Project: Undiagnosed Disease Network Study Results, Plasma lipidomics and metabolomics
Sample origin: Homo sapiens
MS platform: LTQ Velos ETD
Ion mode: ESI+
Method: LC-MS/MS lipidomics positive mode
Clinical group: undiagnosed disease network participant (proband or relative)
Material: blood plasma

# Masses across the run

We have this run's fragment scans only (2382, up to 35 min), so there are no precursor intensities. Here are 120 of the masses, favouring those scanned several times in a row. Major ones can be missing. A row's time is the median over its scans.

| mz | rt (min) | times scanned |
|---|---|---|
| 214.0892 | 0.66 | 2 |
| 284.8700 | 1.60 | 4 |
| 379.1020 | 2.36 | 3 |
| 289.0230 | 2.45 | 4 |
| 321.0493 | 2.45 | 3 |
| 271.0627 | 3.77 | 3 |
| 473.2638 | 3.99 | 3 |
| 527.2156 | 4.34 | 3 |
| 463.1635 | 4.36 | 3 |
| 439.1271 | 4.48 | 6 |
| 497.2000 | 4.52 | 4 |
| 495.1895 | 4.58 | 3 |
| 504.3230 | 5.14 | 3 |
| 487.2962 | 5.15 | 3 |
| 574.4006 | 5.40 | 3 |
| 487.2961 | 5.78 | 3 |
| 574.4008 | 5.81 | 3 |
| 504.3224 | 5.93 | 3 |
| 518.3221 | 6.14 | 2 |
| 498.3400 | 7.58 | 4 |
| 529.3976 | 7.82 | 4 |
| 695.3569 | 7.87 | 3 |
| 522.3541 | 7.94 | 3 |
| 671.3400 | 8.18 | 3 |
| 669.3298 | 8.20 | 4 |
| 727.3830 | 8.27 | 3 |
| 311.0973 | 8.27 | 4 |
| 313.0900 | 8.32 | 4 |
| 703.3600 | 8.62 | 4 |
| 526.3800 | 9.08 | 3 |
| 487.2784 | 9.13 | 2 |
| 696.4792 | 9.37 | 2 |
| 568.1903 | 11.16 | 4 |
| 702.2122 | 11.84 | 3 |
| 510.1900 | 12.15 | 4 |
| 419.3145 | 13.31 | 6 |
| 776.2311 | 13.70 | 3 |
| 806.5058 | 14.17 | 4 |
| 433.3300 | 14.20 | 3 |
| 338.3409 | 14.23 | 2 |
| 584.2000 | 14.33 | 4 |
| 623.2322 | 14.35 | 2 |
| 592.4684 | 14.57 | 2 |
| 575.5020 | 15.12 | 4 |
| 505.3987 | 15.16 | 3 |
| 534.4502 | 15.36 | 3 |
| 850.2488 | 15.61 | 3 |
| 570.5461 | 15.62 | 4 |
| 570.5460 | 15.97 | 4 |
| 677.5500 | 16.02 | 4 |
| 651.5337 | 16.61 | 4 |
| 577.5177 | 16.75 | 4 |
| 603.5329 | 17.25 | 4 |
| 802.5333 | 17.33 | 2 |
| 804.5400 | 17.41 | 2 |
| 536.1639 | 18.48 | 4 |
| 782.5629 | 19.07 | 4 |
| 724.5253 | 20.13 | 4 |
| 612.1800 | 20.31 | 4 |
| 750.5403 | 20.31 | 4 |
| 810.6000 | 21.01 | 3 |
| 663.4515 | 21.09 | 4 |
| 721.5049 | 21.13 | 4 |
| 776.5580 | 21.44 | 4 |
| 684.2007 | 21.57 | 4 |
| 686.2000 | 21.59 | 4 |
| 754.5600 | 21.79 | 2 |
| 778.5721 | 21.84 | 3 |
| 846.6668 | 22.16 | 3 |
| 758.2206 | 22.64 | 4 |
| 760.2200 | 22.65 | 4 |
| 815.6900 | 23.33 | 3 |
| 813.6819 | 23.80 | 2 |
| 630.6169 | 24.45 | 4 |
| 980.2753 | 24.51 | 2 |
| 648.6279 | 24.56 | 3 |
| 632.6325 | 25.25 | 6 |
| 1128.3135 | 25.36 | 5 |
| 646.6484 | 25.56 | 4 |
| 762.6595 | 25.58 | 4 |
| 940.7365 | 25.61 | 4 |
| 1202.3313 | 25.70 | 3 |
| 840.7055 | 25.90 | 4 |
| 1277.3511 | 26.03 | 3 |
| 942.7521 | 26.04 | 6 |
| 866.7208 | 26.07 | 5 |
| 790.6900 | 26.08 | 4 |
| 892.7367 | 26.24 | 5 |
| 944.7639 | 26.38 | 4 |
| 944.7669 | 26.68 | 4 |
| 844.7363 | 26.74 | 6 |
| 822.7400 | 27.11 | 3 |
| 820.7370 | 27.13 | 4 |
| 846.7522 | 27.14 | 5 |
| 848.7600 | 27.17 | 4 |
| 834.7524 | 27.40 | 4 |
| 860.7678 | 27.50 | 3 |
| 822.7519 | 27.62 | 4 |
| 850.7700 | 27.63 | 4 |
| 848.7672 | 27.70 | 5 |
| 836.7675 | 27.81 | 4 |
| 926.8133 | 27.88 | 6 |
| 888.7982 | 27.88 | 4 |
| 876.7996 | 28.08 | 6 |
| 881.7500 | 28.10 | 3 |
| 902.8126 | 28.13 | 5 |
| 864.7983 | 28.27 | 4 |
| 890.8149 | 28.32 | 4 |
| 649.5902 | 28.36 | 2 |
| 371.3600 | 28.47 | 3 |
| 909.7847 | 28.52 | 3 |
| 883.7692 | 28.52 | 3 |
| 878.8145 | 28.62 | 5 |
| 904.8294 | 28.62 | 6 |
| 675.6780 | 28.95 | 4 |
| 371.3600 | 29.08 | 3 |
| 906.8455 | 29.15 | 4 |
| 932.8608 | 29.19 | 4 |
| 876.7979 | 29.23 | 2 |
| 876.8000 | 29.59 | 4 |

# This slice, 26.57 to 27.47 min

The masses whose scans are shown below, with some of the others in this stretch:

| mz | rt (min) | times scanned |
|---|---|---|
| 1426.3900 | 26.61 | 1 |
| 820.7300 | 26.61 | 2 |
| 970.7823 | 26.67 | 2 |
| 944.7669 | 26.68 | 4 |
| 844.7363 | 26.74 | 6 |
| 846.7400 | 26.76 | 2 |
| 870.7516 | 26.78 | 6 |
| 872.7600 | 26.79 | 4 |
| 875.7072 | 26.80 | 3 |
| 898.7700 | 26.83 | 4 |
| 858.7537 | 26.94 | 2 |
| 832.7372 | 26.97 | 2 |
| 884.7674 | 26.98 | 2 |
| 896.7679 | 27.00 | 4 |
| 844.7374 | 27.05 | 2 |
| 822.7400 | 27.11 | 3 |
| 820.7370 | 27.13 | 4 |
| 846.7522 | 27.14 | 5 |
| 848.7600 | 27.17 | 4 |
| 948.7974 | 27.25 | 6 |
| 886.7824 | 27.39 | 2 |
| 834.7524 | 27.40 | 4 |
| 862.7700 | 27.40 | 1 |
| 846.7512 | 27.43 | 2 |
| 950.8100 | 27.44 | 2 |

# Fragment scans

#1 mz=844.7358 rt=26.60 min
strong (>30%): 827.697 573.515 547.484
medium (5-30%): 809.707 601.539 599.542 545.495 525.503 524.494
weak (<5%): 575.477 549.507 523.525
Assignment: Ion formula probably C53H98NO6+.

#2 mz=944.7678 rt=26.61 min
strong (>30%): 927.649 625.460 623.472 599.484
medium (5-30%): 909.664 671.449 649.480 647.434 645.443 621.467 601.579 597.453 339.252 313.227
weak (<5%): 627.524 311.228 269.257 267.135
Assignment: Ion formula probably C61H102NO6+.

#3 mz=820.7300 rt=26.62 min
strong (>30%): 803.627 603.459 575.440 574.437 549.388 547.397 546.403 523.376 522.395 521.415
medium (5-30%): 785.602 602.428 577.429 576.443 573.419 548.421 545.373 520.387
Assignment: Ion formula probably C51H96NO6+. What was isolated is the M+2 isotope of that ion.

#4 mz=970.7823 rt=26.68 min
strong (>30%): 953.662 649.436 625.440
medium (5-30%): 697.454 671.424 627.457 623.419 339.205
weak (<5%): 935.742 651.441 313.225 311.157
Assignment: Ion formula probably C63H104NO6+.

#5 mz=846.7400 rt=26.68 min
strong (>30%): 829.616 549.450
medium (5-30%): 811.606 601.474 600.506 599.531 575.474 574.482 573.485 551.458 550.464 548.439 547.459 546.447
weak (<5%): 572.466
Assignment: Ion formula probably C53H98NO6+. What was isolated is the M+2 isotope of that ion.

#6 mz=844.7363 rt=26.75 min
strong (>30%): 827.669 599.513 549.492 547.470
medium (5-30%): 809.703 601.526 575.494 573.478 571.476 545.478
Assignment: The ion is C53H98NO6+.

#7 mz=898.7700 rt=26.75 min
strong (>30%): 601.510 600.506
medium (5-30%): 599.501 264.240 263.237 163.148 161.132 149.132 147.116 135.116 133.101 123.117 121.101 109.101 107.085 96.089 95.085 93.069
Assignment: Ion formula probably C57H102NO6+. What was isolated is the M+2 isotope of that ion.

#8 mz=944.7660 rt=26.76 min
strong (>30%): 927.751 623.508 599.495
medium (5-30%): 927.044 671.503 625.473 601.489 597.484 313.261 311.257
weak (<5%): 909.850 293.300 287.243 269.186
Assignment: The ion is C61H102NO6+.

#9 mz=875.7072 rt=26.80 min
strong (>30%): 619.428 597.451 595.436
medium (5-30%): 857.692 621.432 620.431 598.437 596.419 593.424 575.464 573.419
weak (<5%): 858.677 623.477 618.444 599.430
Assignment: The ion is C55H96NaO6+. Estimated probability 0.96. Class: Glycerolipids. A better scan would help confirm this.
Peaks: 575.464: C34H64NaO5+; 595.436: C38H59O5+; 597.451: C38H61O5+

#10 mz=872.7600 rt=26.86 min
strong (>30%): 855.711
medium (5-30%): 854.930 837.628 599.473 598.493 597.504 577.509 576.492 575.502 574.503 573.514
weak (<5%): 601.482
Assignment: The ion is C55H100NO6+. What was isolated is the M+2 isotope of that ion.

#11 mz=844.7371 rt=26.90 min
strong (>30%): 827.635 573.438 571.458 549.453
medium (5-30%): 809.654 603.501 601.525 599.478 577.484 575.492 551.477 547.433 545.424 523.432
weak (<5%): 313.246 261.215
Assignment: Ion formula probably C53H98NO6+.

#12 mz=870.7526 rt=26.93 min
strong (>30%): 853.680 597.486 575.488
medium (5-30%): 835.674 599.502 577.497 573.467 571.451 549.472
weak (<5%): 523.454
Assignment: Ion formula probably C55H100NO6+. Much of the strong signal is not assigned to this ion.

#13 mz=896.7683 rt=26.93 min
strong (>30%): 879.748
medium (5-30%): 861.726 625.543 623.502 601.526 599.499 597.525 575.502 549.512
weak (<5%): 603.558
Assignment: The ion is C57H102NO6+.

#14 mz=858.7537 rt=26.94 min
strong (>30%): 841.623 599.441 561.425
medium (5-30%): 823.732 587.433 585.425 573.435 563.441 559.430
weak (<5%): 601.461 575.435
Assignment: The ion is C54H100NO6+. A better scan would help confirm this. Much of the strong signal is not assigned to this ion.

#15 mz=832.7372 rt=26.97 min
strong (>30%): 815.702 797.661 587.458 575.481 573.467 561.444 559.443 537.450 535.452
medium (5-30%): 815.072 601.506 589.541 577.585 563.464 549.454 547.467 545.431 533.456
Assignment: Ion formula probably C52H98NO6+. Much of the strong signal is not assigned to this ion.

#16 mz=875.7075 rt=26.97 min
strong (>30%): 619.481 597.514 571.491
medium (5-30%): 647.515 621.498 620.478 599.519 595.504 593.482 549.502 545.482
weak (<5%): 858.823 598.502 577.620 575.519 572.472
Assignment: Ion formula probably C55H96NaO6+. A better scan would help confirm this.

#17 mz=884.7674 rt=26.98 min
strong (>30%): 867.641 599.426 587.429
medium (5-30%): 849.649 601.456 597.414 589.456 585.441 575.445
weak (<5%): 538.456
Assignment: Ion formula probably C56H102NO6+. Much of the strong signal is not assigned to this ion.

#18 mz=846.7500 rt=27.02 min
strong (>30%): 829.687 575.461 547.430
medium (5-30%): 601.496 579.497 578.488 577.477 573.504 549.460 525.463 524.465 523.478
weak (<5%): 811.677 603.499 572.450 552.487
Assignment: Ion formula probably C53H100NO6+. A better scan would help confirm this.

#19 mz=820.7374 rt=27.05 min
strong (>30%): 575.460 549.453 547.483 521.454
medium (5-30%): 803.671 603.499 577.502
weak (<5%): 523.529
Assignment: Ion formula probably C51H98NO6+.
Peaks: 521.454: C33H61O4+; 549.453: C34H61O5+

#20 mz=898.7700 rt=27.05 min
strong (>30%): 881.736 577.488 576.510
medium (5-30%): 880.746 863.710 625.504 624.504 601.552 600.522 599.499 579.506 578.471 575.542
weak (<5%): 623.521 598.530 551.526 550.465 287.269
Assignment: Ion formula probably C57H102NO6+. What was isolated is the M+2 isotope of that ion.

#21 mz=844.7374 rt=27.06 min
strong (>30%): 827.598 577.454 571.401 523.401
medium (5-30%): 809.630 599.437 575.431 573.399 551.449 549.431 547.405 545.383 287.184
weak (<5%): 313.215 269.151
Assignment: Ion formula probably C53H98NO6+. A better scan would help confirm this. Much of the strong signal is not assigned to this ion.

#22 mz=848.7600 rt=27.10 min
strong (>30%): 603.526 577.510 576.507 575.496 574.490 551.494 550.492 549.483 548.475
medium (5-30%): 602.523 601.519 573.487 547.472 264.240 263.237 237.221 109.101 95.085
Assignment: Ion formula probably C53H100NO6+. What was isolated is the M+2 isotope of that ion.

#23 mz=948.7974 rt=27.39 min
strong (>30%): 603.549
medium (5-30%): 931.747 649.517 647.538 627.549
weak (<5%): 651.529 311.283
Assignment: Ion formula probably C61H106NO6+.
Peaks: 603.549: C43H71O+; 627.549: C45H71O+; 647.538: C44H71O3+; 649.517: C43H69O4+

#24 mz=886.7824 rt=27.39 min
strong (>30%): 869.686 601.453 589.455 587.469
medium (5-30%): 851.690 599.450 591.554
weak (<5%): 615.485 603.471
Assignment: The ion is C56H104NO6+. A better scan would help confirm this. Much of the strong signal is not assigned to this ion.

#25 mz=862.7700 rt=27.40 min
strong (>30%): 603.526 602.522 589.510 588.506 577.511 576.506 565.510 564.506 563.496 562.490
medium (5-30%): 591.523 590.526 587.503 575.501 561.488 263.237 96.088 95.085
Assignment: Ion formula probably C54H102NO6+. What was isolated is the M+2 isotope of that ion.

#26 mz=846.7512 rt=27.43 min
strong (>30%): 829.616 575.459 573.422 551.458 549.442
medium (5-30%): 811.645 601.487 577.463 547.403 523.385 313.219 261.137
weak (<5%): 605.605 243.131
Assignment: The ion is C53H100NO6+. A better scan would help confirm this. Much of the strong signal is not assigned to this ion.

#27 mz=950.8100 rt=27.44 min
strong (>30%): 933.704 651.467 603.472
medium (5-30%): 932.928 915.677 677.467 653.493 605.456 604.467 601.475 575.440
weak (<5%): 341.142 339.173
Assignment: Ion formula probably C61H108NO6+. A better scan would help confirm this. Much of the strong signal is not assigned to this ion.

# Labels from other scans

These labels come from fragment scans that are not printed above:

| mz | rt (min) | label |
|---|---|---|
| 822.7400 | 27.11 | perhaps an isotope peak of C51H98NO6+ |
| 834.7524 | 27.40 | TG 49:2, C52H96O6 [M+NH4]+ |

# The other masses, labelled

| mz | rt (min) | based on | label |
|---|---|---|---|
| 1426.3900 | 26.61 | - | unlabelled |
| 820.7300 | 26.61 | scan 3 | perhaps an isotope peak of C51H96NO6+ |
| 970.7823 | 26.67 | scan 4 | tentatively C63H104NO6+ |
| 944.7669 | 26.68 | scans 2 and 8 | tentatively C61H102NO6+ |
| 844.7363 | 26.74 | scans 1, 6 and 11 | tentatively C53H98NO6+ |
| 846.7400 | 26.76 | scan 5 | perhaps an isotope peak of C53H98NO6+ |
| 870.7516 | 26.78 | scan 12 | tentatively C55H100NO6+ (the spectrum may be mixed) |
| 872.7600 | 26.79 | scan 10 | perhaps an isotope peak of C55H100NO6+ |
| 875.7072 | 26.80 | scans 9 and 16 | probably C55H96NaO6+ |
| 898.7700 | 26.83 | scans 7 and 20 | perhaps an isotope peak of C57H102NO6+ |
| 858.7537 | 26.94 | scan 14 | probably C54H100NO6+ (the spectrum may be mixed) |
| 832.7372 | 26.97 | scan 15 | tentatively C52H98NO6+ (the spectrum may be mixed) |
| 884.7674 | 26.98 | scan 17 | tentatively C56H102NO6+ (the spectrum may be mixed) |
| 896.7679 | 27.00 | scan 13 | probably C57H102NO6+ |
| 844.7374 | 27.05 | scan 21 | tentatively C53H98NO6+ (the spectrum may be mixed) |
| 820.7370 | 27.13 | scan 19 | tentatively C51H98NO6+ |
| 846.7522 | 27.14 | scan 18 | tentatively C53H100NO6+ |
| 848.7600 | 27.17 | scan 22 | perhaps an isotope peak of C53H100NO6+ |
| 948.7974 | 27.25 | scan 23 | tentatively C61H106NO6+ |
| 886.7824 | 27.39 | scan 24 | probably C56H104NO6+ (the spectrum may be mixed) |
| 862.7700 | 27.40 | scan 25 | perhaps an isotope peak of C54H102NO6+ |
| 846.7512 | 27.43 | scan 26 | probably C53H100NO6+ (the spectrum may be mixed) |
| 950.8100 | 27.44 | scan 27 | tentatively C61H108NO6+ (the spectrum may be mixed) |